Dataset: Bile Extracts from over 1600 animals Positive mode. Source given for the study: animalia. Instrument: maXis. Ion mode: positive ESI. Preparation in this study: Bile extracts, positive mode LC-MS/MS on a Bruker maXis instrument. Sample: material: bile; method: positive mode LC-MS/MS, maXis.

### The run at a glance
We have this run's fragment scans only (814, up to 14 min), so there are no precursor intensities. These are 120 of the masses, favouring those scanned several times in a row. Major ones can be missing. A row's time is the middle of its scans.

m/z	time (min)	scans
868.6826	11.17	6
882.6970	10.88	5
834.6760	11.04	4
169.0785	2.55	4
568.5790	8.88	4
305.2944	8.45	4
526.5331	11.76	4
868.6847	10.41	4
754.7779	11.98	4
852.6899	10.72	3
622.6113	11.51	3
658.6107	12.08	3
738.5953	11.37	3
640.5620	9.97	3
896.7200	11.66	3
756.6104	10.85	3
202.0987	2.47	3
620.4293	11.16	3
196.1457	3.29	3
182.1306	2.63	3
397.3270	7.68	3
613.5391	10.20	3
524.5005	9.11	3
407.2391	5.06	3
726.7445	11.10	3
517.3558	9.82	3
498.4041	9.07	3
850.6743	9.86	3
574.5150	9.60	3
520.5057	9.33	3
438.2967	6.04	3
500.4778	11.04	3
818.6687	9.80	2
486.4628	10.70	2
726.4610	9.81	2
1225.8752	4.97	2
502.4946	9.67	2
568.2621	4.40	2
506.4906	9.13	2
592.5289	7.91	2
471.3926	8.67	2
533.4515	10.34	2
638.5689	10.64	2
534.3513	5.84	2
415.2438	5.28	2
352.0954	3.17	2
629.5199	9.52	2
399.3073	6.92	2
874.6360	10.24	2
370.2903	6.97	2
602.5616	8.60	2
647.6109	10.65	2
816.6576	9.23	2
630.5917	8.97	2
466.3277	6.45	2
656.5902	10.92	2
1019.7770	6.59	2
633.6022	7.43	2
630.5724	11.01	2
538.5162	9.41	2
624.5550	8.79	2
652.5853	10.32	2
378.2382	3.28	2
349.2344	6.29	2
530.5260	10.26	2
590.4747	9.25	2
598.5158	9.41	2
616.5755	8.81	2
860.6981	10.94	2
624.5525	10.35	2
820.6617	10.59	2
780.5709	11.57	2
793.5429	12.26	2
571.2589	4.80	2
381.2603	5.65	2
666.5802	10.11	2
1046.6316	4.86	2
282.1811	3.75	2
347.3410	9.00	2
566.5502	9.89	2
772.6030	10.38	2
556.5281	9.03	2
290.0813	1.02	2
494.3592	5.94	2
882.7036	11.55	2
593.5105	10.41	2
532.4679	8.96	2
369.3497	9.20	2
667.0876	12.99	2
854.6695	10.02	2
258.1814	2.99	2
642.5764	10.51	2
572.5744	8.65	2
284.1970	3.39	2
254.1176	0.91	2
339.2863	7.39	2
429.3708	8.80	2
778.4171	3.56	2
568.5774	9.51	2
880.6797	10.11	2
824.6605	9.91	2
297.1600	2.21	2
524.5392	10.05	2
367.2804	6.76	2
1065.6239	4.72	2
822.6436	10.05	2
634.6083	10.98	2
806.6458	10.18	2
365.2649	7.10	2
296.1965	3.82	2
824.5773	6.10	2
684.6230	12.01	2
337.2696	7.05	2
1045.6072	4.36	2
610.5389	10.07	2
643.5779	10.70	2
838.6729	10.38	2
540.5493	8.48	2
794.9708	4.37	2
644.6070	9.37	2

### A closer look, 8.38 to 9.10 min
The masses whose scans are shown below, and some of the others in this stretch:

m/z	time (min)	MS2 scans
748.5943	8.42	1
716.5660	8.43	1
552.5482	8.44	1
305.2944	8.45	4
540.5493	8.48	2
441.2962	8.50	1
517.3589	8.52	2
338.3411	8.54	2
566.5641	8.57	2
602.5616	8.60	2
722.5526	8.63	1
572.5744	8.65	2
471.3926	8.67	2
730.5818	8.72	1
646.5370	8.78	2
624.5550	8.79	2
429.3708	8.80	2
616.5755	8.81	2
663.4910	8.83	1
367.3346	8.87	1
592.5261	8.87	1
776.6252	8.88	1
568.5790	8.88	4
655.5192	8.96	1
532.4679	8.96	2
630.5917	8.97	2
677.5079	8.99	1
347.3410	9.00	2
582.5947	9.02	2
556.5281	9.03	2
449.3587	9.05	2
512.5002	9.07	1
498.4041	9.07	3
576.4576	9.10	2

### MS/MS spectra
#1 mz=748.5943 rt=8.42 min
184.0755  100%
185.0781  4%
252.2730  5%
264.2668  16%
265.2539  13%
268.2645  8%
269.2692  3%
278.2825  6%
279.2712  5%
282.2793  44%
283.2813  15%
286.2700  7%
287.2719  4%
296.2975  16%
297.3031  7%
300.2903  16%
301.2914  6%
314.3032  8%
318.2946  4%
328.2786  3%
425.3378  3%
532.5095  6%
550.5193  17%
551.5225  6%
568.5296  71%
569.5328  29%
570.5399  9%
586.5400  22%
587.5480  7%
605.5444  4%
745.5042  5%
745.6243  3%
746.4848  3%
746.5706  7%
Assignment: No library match. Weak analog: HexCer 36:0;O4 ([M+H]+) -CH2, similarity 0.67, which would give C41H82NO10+. Candidate ion formulas, none certain: C41H82NO10+ 0.39. Mass differences fit C6H10O5 to 586.5400, C6H12O6 to 568.5296.

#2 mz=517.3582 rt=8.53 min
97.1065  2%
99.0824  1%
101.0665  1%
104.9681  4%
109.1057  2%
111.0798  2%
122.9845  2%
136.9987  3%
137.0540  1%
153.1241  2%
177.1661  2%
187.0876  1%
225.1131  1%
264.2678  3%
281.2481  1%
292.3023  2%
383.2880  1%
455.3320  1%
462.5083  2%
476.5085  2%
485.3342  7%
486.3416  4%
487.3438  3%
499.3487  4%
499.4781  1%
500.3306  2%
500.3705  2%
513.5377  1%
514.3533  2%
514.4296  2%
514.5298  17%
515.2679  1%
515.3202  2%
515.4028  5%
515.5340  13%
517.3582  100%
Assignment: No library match. No confident formula. Mass differences fit H2O to 499.3487, CH4O to 485.3342.

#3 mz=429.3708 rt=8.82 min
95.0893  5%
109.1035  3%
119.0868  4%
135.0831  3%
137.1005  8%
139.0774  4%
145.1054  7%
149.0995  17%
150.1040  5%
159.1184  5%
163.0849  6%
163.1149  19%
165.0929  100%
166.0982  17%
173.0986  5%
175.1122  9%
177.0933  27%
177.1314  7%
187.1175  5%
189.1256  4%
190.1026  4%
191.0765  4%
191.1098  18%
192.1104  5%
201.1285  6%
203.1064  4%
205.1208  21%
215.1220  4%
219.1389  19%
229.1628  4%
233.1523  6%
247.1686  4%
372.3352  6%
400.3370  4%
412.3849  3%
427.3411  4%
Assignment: Composition C29H49O2+; not identified further. Class: Prenol lipids.
Assigned peaks:
  159.1184 = C12H15+
  165.0929 = C10H13O2+
  175.1122 = C12H15O+
  201.1285 = C14H17O+
  205.1208 = C13H17O2+
  219.1389 = C14H19O2+
  233.1523 = C15H21O2+ loss of C14H28
Structure candidates for C29H48O2 [M+H]+, most likely first:
  Cc1c(C)c2c(c(C)c1O)C=CC(C)(CCCC(C)CCCC(C)CCCC(C)C)O2, p=0.27
  C=C(C)C(CCC(C)CCCC(C)C)CCC1(C)CCc2c(C)c(O)c(C)c(C)c2O1, p=0.04
  other, p=0.69

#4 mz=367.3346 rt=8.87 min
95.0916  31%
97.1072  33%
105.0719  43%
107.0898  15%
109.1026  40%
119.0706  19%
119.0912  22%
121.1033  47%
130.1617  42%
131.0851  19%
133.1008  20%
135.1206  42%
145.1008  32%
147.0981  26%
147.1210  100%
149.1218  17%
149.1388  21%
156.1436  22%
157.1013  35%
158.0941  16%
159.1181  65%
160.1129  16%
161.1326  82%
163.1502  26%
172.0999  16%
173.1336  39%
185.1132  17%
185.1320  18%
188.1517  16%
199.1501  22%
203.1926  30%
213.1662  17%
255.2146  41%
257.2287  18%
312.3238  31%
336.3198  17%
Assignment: Ion formula probably C27H43+. Some main peaks are unassigned, so the spectrum may be mixed.

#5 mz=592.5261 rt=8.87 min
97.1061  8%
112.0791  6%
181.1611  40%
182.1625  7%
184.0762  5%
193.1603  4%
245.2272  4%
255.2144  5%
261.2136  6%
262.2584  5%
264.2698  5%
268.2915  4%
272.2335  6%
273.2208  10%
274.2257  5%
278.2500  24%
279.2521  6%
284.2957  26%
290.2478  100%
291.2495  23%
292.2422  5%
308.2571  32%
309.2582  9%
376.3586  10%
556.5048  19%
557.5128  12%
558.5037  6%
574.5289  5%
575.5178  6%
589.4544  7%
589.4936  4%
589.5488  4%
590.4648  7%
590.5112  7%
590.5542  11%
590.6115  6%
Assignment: Tentatively the lipid Cer 37:3;O3 (C37H69NO4, [M+H]+).
Assigned peaks:
  193.1603 = C13H21O+
  245.2272 = C18H29+
  264.2698 = C18H34N+
  273.2208 = C19H29O+
  278.2500 = C18H32NO+
  284.2957 = C18H38NO+
  290.2478 = C19H32NO+
  308.2571 = C19H34NO2+
  376.3586 = C25H46NO+
  556.5048 = C37H66NO2+ loss of 2 H2O

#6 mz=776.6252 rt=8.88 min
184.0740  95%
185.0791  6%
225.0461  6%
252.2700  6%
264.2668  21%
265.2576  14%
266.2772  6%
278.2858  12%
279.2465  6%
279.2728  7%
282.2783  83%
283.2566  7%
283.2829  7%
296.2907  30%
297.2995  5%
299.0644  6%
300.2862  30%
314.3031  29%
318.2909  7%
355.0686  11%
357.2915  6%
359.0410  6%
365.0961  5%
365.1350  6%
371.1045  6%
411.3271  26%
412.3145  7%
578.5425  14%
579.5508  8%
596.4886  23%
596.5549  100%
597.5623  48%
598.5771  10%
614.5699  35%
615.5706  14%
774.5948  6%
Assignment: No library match. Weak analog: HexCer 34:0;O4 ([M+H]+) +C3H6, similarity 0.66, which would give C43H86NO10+. No confident formula. Mass differences fit C6H10O5 to 614.5699.

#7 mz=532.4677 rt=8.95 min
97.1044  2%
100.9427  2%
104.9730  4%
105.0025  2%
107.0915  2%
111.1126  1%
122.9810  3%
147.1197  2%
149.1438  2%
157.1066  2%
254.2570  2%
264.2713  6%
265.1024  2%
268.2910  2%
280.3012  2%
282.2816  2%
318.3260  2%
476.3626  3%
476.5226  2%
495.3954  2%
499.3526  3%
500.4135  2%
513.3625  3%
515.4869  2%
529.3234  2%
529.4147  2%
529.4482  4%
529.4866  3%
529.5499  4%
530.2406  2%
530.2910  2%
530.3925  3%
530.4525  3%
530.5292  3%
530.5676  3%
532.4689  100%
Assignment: Ion formula probably C34H62NO3+. A better scan would help confirm this.

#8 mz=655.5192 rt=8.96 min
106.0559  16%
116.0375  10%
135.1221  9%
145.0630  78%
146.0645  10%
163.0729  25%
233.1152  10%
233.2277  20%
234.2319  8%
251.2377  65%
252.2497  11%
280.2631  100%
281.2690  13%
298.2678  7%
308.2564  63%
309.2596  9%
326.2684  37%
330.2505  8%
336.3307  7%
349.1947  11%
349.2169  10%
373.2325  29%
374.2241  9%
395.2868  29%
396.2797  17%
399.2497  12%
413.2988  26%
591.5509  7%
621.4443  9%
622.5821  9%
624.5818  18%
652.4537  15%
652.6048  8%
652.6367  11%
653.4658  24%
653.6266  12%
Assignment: [M+H]+ of C37H70N2O7; a weak lead is NAGlySer 15:0/17:0, CCCCCCCCCCCCCCC(=O)OC(CCCCCCCC)CCCCCCCC(=O)NCC(=O)NC(CO)C(=O)O or something close to it.
Assigned peaks:
  163.0729 = C5H11N2O4+
  233.2277 = C17H29+
  251.2377 = C17H31O+
  280.2631 = C18H34NO+
  308.2564 = C19H34NO2+
  326.2684 = C19H36NO3+
  349.2169 = C24H29O2+
  373.2325 = C18H33N2O6+
  399.2497 = C20H35N2O6+
  413.2988 = C22H41N2O5+
Structure candidates for C37H70N2O7 [M+H]+, most likely first:
  NAGlySer 15:0/17:0, CCCCCCCCCCCCCCC(=O)OC(CCCCCCCC)CCCCCCCC(=O)NCC(=O)NC(CO)C(=O)O, p=0.24
  CC(C)CCCCCCCCCCCC(=O)OC(CCCCCCCCCCCC(C)C)CC(=O)NCC(=O)NC(CO)C(=O)O, p=0.23
  CCCC(C)CCCCCCCCCC(CC(=O)NCC(=O)NC(CO)C(=O)O)OC(=O)CCCCCCCCCCCC(C)C, p=0.04
  other, p=0.49

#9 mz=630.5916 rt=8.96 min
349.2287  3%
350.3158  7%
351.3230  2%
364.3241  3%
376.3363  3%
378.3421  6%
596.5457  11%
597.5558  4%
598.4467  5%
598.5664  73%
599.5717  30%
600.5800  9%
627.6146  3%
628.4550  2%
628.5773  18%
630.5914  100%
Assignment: Reads as inorganic or metal-containing ion.

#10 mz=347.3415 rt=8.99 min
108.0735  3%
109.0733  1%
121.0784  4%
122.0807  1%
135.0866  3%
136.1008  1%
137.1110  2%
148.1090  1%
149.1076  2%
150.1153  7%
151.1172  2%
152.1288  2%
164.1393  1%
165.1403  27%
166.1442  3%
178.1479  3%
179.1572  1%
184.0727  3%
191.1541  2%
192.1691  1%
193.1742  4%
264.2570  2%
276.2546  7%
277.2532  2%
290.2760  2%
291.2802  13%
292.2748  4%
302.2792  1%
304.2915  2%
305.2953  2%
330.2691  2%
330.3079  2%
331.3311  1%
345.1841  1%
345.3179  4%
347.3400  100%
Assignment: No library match. Candidate ion formulas, none certain: C23H43N2+ 0.15. Mass differences fit C4H8 to 291.2802. Fragments with one fitting formula: 165.1403 C10H17N2+.

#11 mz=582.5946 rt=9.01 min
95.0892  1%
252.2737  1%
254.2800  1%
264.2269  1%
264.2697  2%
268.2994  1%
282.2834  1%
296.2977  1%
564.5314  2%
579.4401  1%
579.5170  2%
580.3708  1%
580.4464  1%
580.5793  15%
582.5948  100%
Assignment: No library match. Candidate ion formulas, none certain: C41H76N+ 0.27.

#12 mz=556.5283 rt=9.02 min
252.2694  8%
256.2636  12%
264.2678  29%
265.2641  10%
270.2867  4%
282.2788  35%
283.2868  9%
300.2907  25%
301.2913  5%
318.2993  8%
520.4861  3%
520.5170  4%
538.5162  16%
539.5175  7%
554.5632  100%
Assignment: Composition C34H70NO4+; not identified further. Class: Sphingolipids.
Assigned peaks:
  252.2694 = C17H34N+
  256.2636 = C16H34NO+
  264.2678 = C18H34N+
  282.2788 = C18H36NO+
  300.2907 = C18H38NO2+
  318.2993 = C18H40NO3+
  538.5162 = C34H68NO3+ loss of H2O

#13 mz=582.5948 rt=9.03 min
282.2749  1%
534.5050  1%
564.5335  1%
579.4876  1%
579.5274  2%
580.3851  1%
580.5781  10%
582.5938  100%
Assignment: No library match. Candidate ion formulas, none certain: C41H76N+ 0.19.

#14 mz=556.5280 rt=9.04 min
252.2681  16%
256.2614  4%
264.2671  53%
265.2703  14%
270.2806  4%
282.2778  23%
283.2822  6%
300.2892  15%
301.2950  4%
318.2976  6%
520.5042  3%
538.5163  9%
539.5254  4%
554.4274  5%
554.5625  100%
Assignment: Composition C34H70NO4+; not identified further.

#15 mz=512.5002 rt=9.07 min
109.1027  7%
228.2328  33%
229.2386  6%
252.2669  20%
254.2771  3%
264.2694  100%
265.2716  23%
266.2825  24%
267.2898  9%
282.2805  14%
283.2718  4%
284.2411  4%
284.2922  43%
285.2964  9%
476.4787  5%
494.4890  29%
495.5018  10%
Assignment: Likely the lipid Cer 32:0;O2 (C32H65NO3, [M+H]+).
Assigned peaks:
  109.1027 = C8H13+
  228.2328 = C14H30NO+
  252.2669 = C17H34N+
  264.2694 = C18H34N+
  266.2825 = C18H36N+
  282.2805 = C18H36NO+
  284.2922 = C18H38NO+
  476.4787 = C32H62NO+ loss of 2 H2O
  494.4890 = C32H64NO2+ loss of H2O

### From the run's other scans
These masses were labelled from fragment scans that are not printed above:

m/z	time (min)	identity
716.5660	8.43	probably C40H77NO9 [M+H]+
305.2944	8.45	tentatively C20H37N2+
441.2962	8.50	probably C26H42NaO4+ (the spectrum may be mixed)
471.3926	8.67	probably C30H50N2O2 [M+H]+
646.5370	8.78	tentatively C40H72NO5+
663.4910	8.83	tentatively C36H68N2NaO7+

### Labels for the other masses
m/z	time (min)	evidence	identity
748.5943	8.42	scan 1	unknown
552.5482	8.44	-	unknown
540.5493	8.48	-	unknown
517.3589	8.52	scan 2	unknown
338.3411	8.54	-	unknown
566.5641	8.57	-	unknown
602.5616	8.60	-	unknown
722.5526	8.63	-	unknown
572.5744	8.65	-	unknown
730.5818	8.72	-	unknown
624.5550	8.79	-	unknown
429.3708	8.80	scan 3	C29H49O2+
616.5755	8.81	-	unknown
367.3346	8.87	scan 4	tentatively C27H43+ (the spectrum may be mixed)
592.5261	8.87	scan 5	tentatively Cer 37:3;O3, C37H69NO4 [M+H]+
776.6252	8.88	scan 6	unknown
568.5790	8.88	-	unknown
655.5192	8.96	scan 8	tentatively NAGlySer 15:0/17:0 or an isomer, C37H70N2O7 [M+H]+
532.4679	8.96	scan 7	tentatively C34H62NO3+
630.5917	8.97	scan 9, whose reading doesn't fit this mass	unknown
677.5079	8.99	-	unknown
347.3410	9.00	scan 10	unknown
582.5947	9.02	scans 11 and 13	unknown
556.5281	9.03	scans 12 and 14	C34H70NO4+
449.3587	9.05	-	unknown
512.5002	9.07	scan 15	likely Cer 32:0;O2, C32H65NO3 [M+H]+
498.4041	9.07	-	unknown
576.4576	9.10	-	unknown